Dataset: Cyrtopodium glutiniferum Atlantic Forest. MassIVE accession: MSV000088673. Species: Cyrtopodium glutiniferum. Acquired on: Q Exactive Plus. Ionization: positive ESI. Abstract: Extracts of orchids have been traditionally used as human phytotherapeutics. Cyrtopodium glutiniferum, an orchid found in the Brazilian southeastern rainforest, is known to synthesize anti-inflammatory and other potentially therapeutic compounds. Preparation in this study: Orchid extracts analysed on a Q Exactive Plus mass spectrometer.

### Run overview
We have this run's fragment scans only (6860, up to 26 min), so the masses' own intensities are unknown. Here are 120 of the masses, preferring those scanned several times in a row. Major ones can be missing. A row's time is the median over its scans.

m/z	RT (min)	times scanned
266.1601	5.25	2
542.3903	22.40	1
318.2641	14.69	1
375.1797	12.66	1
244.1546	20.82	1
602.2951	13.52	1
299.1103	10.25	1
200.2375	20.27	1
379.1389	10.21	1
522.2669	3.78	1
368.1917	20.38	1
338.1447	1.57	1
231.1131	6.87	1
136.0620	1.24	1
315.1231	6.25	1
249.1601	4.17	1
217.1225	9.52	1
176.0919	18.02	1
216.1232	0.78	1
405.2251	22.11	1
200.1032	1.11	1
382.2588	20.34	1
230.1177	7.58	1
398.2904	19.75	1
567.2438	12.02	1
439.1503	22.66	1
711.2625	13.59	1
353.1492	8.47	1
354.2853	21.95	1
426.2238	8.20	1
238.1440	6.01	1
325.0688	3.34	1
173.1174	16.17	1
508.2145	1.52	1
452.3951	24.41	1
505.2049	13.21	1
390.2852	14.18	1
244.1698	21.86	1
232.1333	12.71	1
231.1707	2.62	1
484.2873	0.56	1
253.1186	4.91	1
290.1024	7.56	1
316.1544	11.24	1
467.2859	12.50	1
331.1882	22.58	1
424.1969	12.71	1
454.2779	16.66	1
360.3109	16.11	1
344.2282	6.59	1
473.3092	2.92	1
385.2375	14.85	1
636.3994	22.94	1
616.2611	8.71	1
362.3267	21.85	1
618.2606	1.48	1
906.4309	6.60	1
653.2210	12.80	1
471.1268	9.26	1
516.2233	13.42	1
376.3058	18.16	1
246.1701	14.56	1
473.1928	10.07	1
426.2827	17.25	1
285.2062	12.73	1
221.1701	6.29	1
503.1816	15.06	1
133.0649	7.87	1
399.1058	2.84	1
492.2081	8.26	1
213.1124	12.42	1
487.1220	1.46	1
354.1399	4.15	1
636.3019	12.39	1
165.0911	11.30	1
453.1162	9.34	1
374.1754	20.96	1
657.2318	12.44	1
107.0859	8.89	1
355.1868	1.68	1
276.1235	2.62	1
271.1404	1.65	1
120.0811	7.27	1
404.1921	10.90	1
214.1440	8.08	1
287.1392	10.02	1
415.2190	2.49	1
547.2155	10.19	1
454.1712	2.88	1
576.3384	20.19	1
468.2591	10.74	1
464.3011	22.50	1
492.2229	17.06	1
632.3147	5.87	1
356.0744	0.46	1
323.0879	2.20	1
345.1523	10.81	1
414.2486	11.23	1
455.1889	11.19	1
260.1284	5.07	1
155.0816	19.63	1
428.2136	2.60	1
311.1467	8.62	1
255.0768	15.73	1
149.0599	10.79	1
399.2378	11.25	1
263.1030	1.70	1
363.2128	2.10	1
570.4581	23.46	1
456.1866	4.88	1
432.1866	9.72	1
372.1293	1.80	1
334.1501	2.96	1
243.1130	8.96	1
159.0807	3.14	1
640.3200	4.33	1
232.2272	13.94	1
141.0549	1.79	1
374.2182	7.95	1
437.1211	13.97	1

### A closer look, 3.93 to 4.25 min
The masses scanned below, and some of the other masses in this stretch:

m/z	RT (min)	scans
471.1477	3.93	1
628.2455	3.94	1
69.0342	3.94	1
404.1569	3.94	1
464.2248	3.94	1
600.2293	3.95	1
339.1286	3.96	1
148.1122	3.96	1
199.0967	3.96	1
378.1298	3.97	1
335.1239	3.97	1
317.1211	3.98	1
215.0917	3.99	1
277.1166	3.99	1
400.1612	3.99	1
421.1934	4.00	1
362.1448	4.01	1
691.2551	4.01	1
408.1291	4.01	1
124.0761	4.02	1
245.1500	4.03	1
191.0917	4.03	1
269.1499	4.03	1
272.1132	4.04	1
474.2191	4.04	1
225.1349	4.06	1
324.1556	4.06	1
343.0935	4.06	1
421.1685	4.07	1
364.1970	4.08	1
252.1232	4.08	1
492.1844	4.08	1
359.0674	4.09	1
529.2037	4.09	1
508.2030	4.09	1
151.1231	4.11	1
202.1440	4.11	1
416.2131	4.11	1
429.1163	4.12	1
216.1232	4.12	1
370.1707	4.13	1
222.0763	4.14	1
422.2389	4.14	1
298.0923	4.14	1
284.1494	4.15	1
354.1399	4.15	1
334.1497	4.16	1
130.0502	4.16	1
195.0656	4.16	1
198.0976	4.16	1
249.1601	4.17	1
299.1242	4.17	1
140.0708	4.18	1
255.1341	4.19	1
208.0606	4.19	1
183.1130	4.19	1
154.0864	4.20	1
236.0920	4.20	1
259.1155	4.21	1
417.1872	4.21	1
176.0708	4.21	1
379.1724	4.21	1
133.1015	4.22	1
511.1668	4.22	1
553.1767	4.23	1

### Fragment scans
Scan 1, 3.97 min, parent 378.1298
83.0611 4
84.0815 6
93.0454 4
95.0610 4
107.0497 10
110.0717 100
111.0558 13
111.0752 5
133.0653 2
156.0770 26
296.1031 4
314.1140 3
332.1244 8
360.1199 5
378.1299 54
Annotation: Likely formula C17H19N3O7 ([M+H]+, ion C17H20N3O7+). Likely class: Carboxylic acids and derivatives.
Peaks: m/z 378.1299 C17H20N3O7+ (precursor); m/z 360.1199 C17H18N3O6+ loss of H2O; m/z 156.0770 C6H10N3O2+; m/z 111.0558 C5H7N2O+; m/z 110.0717 C5H8N3+; m/z 107.0497 C7H7O+; m/z 95.0610 C5H7N2+; m/z 84.0815 C5H10N+; m/z 83.0611 C4H7N2+
Ranked candidates for C17H19N3O7 [M+H]+: 0.06 O=C(CC(O)(Cc1ccc(O)cc1)C(=O)O)NC(Cc1cnc[nH]1)C(=O)O (in silico); 0.04 O=C(O)CC(O)(Cc1ccc(O)cc1)C(=O)NC(Cc1cnc[nH]1)C(=O)O (in silico); 0.90 none of these

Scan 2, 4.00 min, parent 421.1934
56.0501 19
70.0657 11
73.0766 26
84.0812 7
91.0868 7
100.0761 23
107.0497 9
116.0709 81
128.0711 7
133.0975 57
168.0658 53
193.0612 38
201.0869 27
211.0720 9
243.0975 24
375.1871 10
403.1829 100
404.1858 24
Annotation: [M+H]+ of C16H28N4O9, probably Schizokinen, CC(=O)N(O)CCCNC(=O)CC(O)(CC(=O)NCCCN(O)C(C)=O)C(=O)O. Likely class: Fatty Acyls.
Peaks: m/z 403.1829 C16H27N4O8+ loss of H2O; m/z 211.0720 C9H11N2O4+; m/z 201.0869 C8H13N2O4+; m/z 193.0612 C9H9N2O3+; m/z 168.0658 C8H10NO3+; m/z 133.0975 C5H13N2O2+; m/z 128.0711 C6H10NO2+; m/z 116.0709 C5H10NO2+; m/z 107.0497 C7H7O+; m/z 100.0761 C5H10NO+; m/z 91.0868 C3H11N2O+; m/z 84.0812 C5H10N+; m/z 73.0766 C3H9N2+; m/z 70.0657 C4H8N+; m/z 56.0501 C3H6N+
Ranked candidates for C16H28N4O9 [M+H]+: 0.75 Schizokinen, CC(=O)N(O)CCCNC(=O)CC(O)(CC(=O)NCCCN(O)C(C)=O)C(=O)O; 0.03 CC(=O)N(O)CCCNC(=O)CC(O)(CC(=O)O)C(=O)NCCCN(O)C(C)=O (in silico); 0.22 none of these

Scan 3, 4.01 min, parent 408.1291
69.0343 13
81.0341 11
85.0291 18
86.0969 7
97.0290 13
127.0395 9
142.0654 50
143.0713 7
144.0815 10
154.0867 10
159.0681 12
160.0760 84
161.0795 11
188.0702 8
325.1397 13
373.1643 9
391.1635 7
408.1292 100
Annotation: The ion is C19H22NO9+.
Peaks: m/z 408.1292 C19H22NO9+ (precursor); m/z 160.0760 C10H10NO+; m/z 159.0681 C10H9NO+•; m/z 154.0867 C8H12NO2+; m/z 144.0815 C10H10N+; m/z 142.0654 C10H8N+; m/z 127.0395 C6H7O3+; m/z 97.0290 C5H5O2+; m/z 86.0969 C5H12N+; m/z 85.0291 C4H5O2+; m/z 81.0341 C5H5O+; m/z 69.0343 C4H5O+

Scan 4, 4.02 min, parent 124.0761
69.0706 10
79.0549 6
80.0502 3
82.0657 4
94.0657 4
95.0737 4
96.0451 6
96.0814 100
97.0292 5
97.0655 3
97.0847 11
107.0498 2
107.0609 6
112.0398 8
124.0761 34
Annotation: Likely formula C7H9NO ([M+H]+, ion C7H10NO+).
Peaks: m/z 124.0761 C7H10NO+ (precursor); m/z 96.0814 C6H10N+ loss of CO; m/z 96.0451 C5H6NO+ loss of C2H4; m/z 94.0657 C6H8N+ loss of CH2O; m/z 79.0549 C6H7+ loss of CH3NO; m/z 69.0706 C5H9+ loss of C2HNO

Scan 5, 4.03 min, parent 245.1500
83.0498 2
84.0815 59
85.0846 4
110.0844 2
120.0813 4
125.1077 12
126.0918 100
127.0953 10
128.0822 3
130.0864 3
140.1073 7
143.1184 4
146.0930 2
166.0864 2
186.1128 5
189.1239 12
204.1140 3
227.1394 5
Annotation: Likely formula C11H20N2O4 ([M+H]+, ion C11H21N2O4+). Likely class: Carboxylic acids and derivatives.
Peaks: m/z 227.1394 C11H19N2O3+ loss of H2O; m/z 189.1239 C8H17N2O3+ loss of C3H4O; m/z 186.1128 C9H16NO3+ loss of C2H5NO; m/z 140.1073 C8H14NO+; m/z 126.0918 C7H12NO+; m/z 125.1077 C7H13N2+; m/z 84.0815 C5H10N+
Ranked candidates for C11H20N2O4 [M+H]+: 0.12 CCC(=O)NC(CCCCNC(C)=O)C(=O)O (in silico); 0.88 none of these

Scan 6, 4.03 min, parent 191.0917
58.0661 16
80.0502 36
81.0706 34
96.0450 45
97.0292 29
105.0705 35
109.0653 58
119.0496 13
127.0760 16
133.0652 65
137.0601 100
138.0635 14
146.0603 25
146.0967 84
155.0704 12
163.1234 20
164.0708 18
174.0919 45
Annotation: Tentative composition C8H15O5+. Some main peaks are unassigned, so the spectrum may be mixed.

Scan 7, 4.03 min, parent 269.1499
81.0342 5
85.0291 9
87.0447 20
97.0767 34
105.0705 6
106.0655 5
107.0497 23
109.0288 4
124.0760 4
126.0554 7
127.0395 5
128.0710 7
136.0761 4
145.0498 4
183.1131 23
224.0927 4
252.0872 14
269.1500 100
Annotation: Losses from the precursor: C2H7N to 224.0927. Formula candidates: C13H21N2O4+, score 0.56. The first would be C13H20N2O4 as [M+H]+. Assuming C13H21N2O4+: assigned product ions: 224.0927 C11H14NO4+, 183.1131 C9H15N2O2+, 145.0498 C6H9O4+, 136.0761 C8H10NO+, 128.0710 C6H10NO2+, 127.0395 C6H7O3+, 126.0554 C6H8NO2+, 124.0760 C7H10NO+, 109.0288 C6H5O2+, 107.0497 C7H7O+, 106.0655 C7H8N+, 105.0705 C8H9+, 97.0767 C5H9N2+, 87.0447 C4H7O2+, 85.0291 C4H5O2+, 81.0342 C5H5O+.

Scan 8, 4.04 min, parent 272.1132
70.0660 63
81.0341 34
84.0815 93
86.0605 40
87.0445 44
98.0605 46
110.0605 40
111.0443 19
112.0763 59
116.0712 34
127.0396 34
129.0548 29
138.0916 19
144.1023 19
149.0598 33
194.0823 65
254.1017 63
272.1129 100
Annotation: The ion is C12H18NO6+.
Peaks: m/z 272.1129 C12H18NO6+ (precursor); m/z 194.0823 C10H12NO3+ loss of C2H6O3; m/z 149.0598 C9H9O2+; m/z 144.1023 C7H14NO2+; m/z 138.0916 C8H12NO+; m/z 129.0548 C6H9O3+; m/z 127.0396 C6H7O3+; m/z 116.0712 C5H10NO2+; m/z 112.0763 C6H10NO+; m/z 111.0443 C6H7O2+; m/z 110.0605 C6H8NO+; m/z 98.0605 C5H8NO+; m/z 87.0445 C4H7O2+; m/z 86.0605 C4H8NO+; m/z 84.0815 C5H10N+; m/z 81.0341 C5H5O+; m/z 70.0660 C4H8N+

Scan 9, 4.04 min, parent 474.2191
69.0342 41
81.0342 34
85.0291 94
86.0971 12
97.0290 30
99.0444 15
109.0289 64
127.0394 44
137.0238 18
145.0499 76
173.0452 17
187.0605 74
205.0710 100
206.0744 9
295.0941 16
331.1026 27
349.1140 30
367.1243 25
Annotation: Likely formula C18H32O13 ([M+NH4]+, ion C18H36NO13+). Likely class: Organooxygen compounds.
Peaks: m/z 205.0710 C8H13O6+; m/z 187.0605 C8H11O5+; m/z 173.0452 C7H9O5+; m/z 145.0499 C6H9O4+; m/z 137.0238 C7H5O3+; m/z 127.0394 C6H7O3+; m/z 109.0289 C6H5O2+; m/z 99.0444 C5H7O2+; m/z 97.0290 C5H5O2+; m/z 85.0291 C4H5O2+; m/z 81.0342 C5H5O+; m/z 69.0342 C4H5O+

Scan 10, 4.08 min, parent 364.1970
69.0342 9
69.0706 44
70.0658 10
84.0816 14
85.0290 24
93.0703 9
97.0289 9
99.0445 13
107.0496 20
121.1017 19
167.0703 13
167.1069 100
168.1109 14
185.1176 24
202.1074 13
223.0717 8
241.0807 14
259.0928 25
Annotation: Likely formula C16H26O8 ([M+NH4]+, ion C16H30NO8+).
Peaks: m/z 202.1074 C9H16NO4+; m/z 185.1176 C10H17O3+; m/z 167.1069 C10H15O2+; m/z 167.0703 C9H11O3+; m/z 121.1017 C9H13+; m/z 107.0496 C7H7O+; m/z 99.0445 C5H7O2+; m/z 97.0289 C5H5O2+; m/z 93.0703 C7H9+; m/z 85.0290 C4H5O2+; m/z 69.0706 C5H9+; m/z 69.0342 C4H5O+

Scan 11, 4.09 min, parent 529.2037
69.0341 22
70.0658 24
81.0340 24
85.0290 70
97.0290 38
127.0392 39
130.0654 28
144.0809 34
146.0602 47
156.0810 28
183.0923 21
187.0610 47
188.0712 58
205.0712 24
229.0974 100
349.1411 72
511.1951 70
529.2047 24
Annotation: Likely formula C23H32N2O12 ([M+H]+, ion C23H33N2O12+).
Peaks: m/z 529.2047 C23H33N2O12+ (precursor); m/z 511.1951 C23H31N2O11+ loss of H2O; m/z 349.1411 C17H21N2O6+; m/z 229.0974 C13H13N2O2+; m/z 205.0712 C8H13O6+; m/z 188.0712 C11H10NO2+; m/z 187.0610 C8H11O5+; m/z 183.0923 C12H11N2+; m/z 156.0810 C11H10N+; m/z 146.0602 C9H8NO+; m/z 144.0809 C10H10N+; m/z 130.0654 C9H8N+; m/z 127.0392 C6H7O3+; m/z 97.0290 C5H5O2+; m/z 85.0290 C4H5O2+; m/z 81.0340 C5H5O+; m/z 70.0658 C4H8N+; m/z 69.0341 C4H5O+

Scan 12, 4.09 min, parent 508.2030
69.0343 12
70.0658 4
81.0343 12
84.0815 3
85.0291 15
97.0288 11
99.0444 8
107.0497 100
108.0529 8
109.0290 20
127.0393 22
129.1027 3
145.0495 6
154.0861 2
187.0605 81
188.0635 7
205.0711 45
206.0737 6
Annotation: Likely formula C21H30O13 ([M+NH4]+, ion C21H34NO13+).
Peaks: m/z 205.0711 C8H13O6+; m/z 187.0605 C8H11O5+; m/z 145.0495 C6H9O4+; m/z 127.0393 C6H7O3+; m/z 109.0290 C6H5O2+; m/z 107.0497 C7H7O+; m/z 99.0444 C5H7O2+; m/z 97.0288 C5H5O2+; m/z 85.0291 C4H5O2+; m/z 81.0343 C5H5O+; m/z 69.0343 C4H5O+

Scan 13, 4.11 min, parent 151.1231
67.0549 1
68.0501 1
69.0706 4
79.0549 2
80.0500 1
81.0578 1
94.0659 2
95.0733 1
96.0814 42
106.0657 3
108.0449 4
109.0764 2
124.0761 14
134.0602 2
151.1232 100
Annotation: The ion is C9H15N2+.
Peaks: m/z 151.1232 C9H15N2+ (precursor); m/z 109.0764 C6H9N2+ loss of C3H6; m/z 106.0657 C7H8N+ loss of C2H7N; m/z 96.0814 C6H10N+ loss of C3H5N; m/z 94.0659 C6H8N+ loss of C3H7N; m/z 79.0549 C6H7+ loss of C3H8N2; m/z 69.0706 C5H9+ loss of C4H6N2

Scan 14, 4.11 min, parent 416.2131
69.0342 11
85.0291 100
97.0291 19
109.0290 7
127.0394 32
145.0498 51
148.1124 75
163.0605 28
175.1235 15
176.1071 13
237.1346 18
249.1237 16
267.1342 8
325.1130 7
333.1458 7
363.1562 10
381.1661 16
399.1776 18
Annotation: The ion is C16H34NO11+.
Peaks: m/z 237.1346 C10H21O6+; m/z 176.1071 C11H14NO+; m/z 163.0605 C6H11O5+; m/z 145.0498 C6H9O4+; m/z 127.0394 C6H7O3+; m/z 109.0290 C6H5O2+; m/z 97.0291 C5H5O2+; m/z 85.0291 C4H5O2+; m/z 69.0342 C4H5O+

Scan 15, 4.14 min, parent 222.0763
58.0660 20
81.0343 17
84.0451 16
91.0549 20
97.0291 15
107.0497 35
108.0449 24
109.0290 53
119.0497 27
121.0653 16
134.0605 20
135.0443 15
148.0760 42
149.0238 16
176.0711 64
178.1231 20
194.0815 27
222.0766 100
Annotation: The ion is C11H12NO4+.
Peaks: m/z 222.0766 C11H12NO4+ (precursor); m/z 194.0815 C10H12NO3+ loss of CO; m/z 176.0711 C10H10NO2+ loss of CH2O2; m/z 149.0238 C8H5O3+ loss of C3H7NO; m/z 148.0760 C9H10NO+ loss of C2H2O3; m/z 135.0443 C8H7O2+ loss of C3H5NO2; m/z 134.0605 C8H8NO+ loss of C3H4O3; m/z 121.0653 C8H9O+; m/z 119.0497 C8H7O+; m/z 109.0290 C6H5O2+; m/z 108.0449 C6H6NO+; m/z 107.0497 C7H7O+; m/z 97.0291 C5H5O2+; m/z 91.0549 C7H7+; m/z 84.0451 C4H6NO+; m/z 81.0343 C5H5O+; m/z 58.0660 C3H8N+

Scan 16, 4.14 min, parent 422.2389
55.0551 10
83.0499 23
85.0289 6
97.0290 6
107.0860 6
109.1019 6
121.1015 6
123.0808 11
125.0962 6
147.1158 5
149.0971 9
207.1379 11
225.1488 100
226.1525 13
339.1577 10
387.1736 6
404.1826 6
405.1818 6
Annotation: Likely formula C19H32O9 ([M+NH4]+, ion C19H36NO9+).
Peaks: m/z 225.1488 C13H21O3+; m/z 207.1379 C13H19O2+; m/z 149.0971 C10H13O+; m/z 125.0962 C8H13O+; m/z 123.0808 C8H11O+; m/z 121.1015 C9H13+; m/z 109.1019 C8H13+; m/z 107.0860 C8H11+; m/z 97.0290 C5H5O2+; m/z 85.0289 C4H5O2+; m/z 83.0499 C5H7O+; m/z 55.0551 C4H7+

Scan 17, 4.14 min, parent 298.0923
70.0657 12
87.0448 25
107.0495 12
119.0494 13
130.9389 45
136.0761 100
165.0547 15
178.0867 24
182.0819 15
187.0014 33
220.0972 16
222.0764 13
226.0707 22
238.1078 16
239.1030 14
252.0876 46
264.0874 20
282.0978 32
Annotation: Likely formula C13H15NO7 ([M+H]+, ion C13H16NO7+). Likely class: Carboxylic acids and derivatives.
Peaks: m/z 252.0876 C12H14NO5+ loss of CH2O2; m/z 222.0764 C11H12NO4+ loss of C2H4O3; m/z 220.0972 C12H14NO3+ loss of CH2O4; m/z 182.0819 C9H12NO3+; m/z 178.0867 C10H12NO2+; m/z 165.0547 C9H9O3+; m/z 136.0761 C8H10NO+; m/z 119.0494 C8H7O+; m/z 107.0495 C7H7O+; m/z 87.0448 C4H7O2+; m/z 70.0657 C4H8N+

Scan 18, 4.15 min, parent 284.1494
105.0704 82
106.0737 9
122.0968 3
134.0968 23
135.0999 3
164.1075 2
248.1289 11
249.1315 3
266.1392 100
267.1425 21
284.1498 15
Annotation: Likely formula C14H21NO5 ([M+H]+, ion C14H22NO5+).
Peaks: m/z 284.1498 C14H22NO5+ (precursor); m/z 266.1392 C14H20NO4+ loss of H2O; m/z 248.1289 C14H18NO3+ loss of 2 H2O; m/z 134.0968 C9H12N+; m/z 105.0704 C8H9+
Ranked candidates for C14H21NO5 [M+H]+: 0.14 3,4,5,6-tetrahydroxy-2-(2-phenylethylamino)hexanal, O=CC(NCCc1ccccc1)C(O)C(O)C(O)CO; 0.05 OCC1OC(O)(CNCCc2ccccc2)C(O)C1O (in silico); 0.05 OC1COC(O)(CNCCc2ccccc2)C(O)C1O (in silico); 0.03 OCC1(O)OC(CNCCc2ccccc2)C(O)C1O; 0.73 none of these

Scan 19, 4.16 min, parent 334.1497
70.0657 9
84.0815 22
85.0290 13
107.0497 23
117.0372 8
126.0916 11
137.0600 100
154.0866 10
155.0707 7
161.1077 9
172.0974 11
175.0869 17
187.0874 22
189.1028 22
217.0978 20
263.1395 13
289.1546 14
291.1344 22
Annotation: The ion is C14H24NO8+.
Peaks: m/z 172.0974 C8H14NO3+; m/z 155.0707 C8H11O3+; m/z 154.0866 C8H12NO2+; m/z 137.0600 C8H9O2+; m/z 107.0497 C7H7O+; m/z 85.0290 C4H5O2+

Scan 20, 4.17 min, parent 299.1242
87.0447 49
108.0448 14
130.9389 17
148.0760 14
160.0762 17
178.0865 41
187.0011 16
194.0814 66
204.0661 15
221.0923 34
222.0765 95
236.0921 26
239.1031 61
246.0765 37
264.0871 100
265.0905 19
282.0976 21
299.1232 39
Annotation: The ion is C13H19N2O6+.
Peaks: m/z 299.1232 C13H19N2O6+ (precursor); m/z 282.0976 C13H16NO6+ loss of NH3; m/z 264.0871 C13H14NO5+ loss of H2O + NH3; m/z 246.0765 C13H12NO4+ loss of 2 H2O + NH3; m/z 239.1031 C11H15N2O4+ loss of C2H4O2; m/z 236.0921 C12H14NO4+ loss of CH5NO2; m/z 222.0765 C11H12NO4+ loss of C2H7NO2; m/z 221.0923 C11H13N2O3+ loss of C2H6O3; m/z 204.0661 C11H10NO3+; m/z 194.0814 C10H12NO3+; m/z 178.0865 C10H12NO2+; m/z 160.0762 C10H10NO+; m/z 148.0760 C9H10NO+; m/z 108.0448 C6H6NO+; m/z 87.0447 C4H7O2+

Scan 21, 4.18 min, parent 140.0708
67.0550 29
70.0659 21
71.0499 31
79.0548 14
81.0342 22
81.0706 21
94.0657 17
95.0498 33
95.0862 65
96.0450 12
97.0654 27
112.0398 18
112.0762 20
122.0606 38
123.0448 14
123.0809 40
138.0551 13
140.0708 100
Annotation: The ion is C7H10NO2+.
Peaks: m/z 140.0708 C7H10NO2+ (precursor); m/z 123.0448 C7H7O2+ loss of NH3; m/z 122.0606 C7H8NO+ loss of H2O; m/z 112.0762 C6H10NO+ loss of CO; m/z 112.0398 C5H6NO2+ loss of C2H4; m/z 97.0654 C6H9O+ loss of HNCO; m/z 96.0450 C5H6NO+ loss of C2H4O; m/z 95.0498 C6H7O+ loss of CH3NO; m/z 94.0657 C6H8N+ loss of CH2O2; m/z 81.0706 C6H9+ loss of CHNO2; m/z 81.0342 C5H5O+ loss of C2H5NO; m/z 79.0548 C6H7+ loss of CH3NO2; m/z 71.0499 C4H7O+ loss of C3H3NO; m/z 70.0659 C4H8N+ loss of C3H2O2; m/z 67.0550 C5H7+ loss of C2H3NO2

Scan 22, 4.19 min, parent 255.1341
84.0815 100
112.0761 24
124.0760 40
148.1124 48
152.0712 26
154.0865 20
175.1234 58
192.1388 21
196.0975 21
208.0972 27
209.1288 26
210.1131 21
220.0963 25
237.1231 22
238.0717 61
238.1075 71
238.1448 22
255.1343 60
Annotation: Likely formula C12H18N2O4 ([M+H]+, ion C12H19N2O4+). Likely class: Carboxylic acids and derivatives.
Peaks: m/z 255.1343 C12H19N2O4+ (precursor); m/z 238.1075 C12H16NO4+ loss of NH3; m/z 210.1131 C11H16NO3+ loss of CH3NO; m/z 209.1288 C11H17N2O2+ loss of CH2O2; m/z 208.0972 C11H14NO3+ loss of CH5NO; m/z 196.0975 C10H14NO3+ loss of C2H5NO; m/z 175.1234 C11H15N2+ loss of CH4O4; m/z 154.0865 C8H12NO2+; m/z 152.0712 C8H10NO2+; m/z 148.1124 C10H14N+; m/z 124.0760 C7H10NO+; m/z 112.0761 C6H10NO+; m/z 84.0815 C5H10N+
Ranked candidates for C12H18N2O4 [M+H]+: 0.20 Furosine, NC(CCCCNCC(=O)c1ccco1)C(=O)O; 0.09 Pyridosine, Cc1cc(=O)c(O)cn1CCCCC(N)C(=O)O; 0.71 none of these

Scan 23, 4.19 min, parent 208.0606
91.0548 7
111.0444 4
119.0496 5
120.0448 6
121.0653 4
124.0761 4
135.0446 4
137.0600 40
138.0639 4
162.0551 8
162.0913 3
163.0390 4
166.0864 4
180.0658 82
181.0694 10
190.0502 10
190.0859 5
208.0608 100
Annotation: The ion is C10H10NO4+.
Peaks: m/z 208.0608 C10H10NO4+ (precursor); m/z 190.0502 C10H8NO3+ loss of H2O; m/z 180.0658 C9H10NO3+ loss of CO; m/z 163.0390 C9H7O3+ loss of CH3NO; m/z 162.0551 C9H8NO2+ loss of CH2O2; m/z 137.0600 C8H9O2+ loss of C2HNO2; m/z 135.0446 C8H7O2+ loss of C2H3NO2; m/z 124.0761 C7H10NO+ loss of C3O3; m/z 121.0653 C8H9O+ loss of C2HNO3; m/z 120.0448 C7H6NO+ loss of C3H4O3; m/z 119.0496 C8H7O+ loss of C2H3NO3; m/z 111.0444 C6H7O2+ loss of C4H3NO2; m/z 91.0548 C7H7+

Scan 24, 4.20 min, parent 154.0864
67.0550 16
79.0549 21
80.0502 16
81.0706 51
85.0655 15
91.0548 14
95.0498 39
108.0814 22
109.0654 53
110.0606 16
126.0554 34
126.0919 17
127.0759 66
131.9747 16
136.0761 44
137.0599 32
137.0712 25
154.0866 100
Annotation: The ion is C8H12NO2+.
Peaks: m/z 154.0866 C8H12NO2+ (precursor); m/z 137.0599 C8H9O2+ loss of NH3; m/z 136.0761 C8H10NO+ loss of H2O; m/z 127.0759 C7H11O2+ loss of HCN; m/z 126.0919 C7H12NO+ loss of CO; m/z 126.0554 C6H8NO2+ loss of C2H4; m/z 110.0606 C6H8NO+ loss of C2H4O; m/z 109.0654 C7H9O+ loss of CH3NO; m/z 108.0814 C7H10N+ loss of CH2O2; m/z 95.0498 C6H7O+ loss of C2H5NO; m/z 91.0548 C7H7+ loss of CH5NO2; m/z 85.0655 C5H9O+ loss of C3H3NO; m/z 81.0706 C6H9+ loss of C2H3NO2; m/z 80.0502 C5H6N+ loss of C3H6O2; m/z 79.0549 C6H7+ loss of C2H5NO2; m/z 67.0550 C5H7+ loss of C3H5NO2

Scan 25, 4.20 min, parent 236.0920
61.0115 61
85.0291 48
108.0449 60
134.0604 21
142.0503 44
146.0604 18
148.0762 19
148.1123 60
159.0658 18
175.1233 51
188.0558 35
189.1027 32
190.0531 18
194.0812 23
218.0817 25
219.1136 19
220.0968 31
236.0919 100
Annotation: Losses from the precursor: H2O to 218.0817, C2H2O to 194.0812. Small ions: 148.1123 C10H14N+, 142.0503 C6H8NO3+, 108.0449 C6H6NO+, 85.0291 C4H5O2+.

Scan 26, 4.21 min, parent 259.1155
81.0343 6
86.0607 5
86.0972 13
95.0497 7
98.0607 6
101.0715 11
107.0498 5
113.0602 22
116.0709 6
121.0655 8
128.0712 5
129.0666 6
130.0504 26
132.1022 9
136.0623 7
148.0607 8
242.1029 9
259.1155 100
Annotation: Small ions: 136.0623 C5H6N5+, 129.0666 C5H9N2O2+, 128.0712 C6H10NO2+, 121.0655 C8H9O+, 116.0709 C5H10NO2+, 107.0498 C7H7O+, 101.0715 C4H9N2O+, 98.0607 C5H8NO+, 95.0497 C6H7O+, 86.0972 C5H12N+, 86.0607 C4H8NO+, 81.0343 C5H5O+. Commonly read as 136.0623 (protonated adenine), 86.0972 (leucine or isoleucine immonium), though other structures fit.

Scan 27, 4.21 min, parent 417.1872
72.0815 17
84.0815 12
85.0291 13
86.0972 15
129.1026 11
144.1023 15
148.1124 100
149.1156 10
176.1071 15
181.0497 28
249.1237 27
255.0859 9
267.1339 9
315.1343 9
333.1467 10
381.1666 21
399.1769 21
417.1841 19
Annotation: Losses from the precursor: H2O to 399.1769, 2 H2O to 381.1666. Formula candidates: C18H29N2O9+, score 0.82. The first would be C18H28N2O9 as [M+H]+. Assuming C18H29N2O9+: assigned ions: 399.1769 C18H27N2O8+, 381.1666 C18H25N2O7+, 333.1467 C17H21N2O5+, 315.1343 C17H19N2O4+, 249.1237 C13H17N2O3+, 181.0497 C9H9O4+, 176.1071 C11H14NO+, 148.1124 C10H14N+, 144.1023 C7H14NO2+, 129.1026 C6H13N2O+, 86.0972 C5H12N+, 85.0291 C4H5O2+, 84.0815 C5H10N+, 72.0815 C4H10N+.

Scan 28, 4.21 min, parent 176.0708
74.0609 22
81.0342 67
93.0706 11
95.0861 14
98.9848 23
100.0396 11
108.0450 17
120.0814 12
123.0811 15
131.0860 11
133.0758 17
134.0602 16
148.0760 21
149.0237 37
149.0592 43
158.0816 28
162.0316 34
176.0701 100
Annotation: The ion is C10H10NO2+.

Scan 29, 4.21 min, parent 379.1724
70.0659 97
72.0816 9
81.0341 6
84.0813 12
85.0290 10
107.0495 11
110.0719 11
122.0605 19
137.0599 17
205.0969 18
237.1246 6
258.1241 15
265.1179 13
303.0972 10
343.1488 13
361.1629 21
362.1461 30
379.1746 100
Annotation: Losses from the precursor: NH3 to 362.1461, H2O to 361.1629. Small ions: 122.0605 C7H8NO+, 110.0719 C5H8N3+, 107.0495 C7H7O+, 85.0290 C4H5O2+, 84.0813 C5H10N+, 81.0341 C5H5O+.

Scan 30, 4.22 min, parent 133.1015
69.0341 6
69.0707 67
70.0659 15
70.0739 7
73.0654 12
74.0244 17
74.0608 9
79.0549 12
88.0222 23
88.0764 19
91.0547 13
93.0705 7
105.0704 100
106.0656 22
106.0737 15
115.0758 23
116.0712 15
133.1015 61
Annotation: Losses from the precursor: C2H4 to 105.0704, C3H6 to 91.0547. Small ions: 105.0704 C8H9+, 93.0705 C7H9+, 91.0547 C7H7+, 79.0549 C6H7+, 69.0707 C5H9+.

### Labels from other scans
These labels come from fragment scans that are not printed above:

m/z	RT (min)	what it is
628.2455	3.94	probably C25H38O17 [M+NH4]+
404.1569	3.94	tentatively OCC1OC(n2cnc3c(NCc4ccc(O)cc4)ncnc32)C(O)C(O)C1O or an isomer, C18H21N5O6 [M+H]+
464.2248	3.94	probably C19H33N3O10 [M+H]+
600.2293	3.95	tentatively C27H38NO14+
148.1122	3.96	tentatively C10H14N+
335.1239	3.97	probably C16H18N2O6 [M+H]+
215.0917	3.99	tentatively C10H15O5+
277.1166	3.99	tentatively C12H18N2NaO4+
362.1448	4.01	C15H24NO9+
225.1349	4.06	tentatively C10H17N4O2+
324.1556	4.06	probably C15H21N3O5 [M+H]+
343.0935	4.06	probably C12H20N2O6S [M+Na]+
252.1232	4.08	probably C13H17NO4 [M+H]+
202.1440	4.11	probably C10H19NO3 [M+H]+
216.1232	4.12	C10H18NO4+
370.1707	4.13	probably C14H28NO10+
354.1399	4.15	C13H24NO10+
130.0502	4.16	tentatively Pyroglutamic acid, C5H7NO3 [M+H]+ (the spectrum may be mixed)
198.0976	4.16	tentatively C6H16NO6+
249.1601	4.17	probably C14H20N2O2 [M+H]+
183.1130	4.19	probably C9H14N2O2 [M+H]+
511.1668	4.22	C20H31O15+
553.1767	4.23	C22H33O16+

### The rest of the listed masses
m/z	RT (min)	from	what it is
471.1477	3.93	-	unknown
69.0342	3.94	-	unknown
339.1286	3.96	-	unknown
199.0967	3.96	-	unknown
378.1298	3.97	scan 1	probably C17H19N3O7 [M+H]+
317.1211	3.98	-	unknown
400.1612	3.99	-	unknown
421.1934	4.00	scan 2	likely Schizokinen, C16H28N4O9 [M+H]+
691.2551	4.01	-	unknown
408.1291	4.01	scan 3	C19H22NO9+
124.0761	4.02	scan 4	probably C7H9NO [M+H]+
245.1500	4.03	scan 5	probably C11H20N2O4 [M+H]+
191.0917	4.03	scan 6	tentatively C8H15O5+ (the spectrum may be mixed)
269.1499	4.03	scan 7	unknown
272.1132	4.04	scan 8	C12H18NO6+
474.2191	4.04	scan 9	probably C18H32O13 [M+NH4]+
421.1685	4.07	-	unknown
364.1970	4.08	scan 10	probably C16H26O8 [M+NH4]+
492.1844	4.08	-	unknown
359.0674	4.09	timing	probably [M+K]+ of the molecule that gives 343.0935 (C12H20N2O6S)
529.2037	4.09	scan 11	probably C23H32N2O12 [M+H]+
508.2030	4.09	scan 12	probably C21H30O13 [M+NH4]+
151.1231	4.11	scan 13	C9H15N2+
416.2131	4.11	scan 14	C16H34NO11+
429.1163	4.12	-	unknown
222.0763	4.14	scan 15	C11H12NO4+
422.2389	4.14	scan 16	probably C19H32O9 [M+NH4]+
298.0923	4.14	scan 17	probably C13H15NO7 [M+H]+
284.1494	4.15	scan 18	probably C14H21NO5 [M+H]+
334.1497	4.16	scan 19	C14H24NO8+
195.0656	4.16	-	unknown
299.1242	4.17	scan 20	C13H19N2O6+
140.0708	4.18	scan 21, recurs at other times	C7H10NO2+ (perhaps background, or a peak's tail)
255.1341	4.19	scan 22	probably C12H18N2O4 [M+H]+
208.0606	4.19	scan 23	C10H10NO4+
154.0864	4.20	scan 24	C8H12NO2+
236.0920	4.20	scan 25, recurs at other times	unknown (perhaps background, or a peak's tail)
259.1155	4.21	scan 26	unknown
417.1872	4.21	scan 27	unknown
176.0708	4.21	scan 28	probably C10H10NO2+
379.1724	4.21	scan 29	unknown
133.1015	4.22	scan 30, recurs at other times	unknown (perhaps background, or a peak's tail)

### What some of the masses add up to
- At 4.06 min, 2 masses probably come from one molecule, C12H20N2O6S: 343.0935 [M+Na]+ and 359.0674 [M+K]+.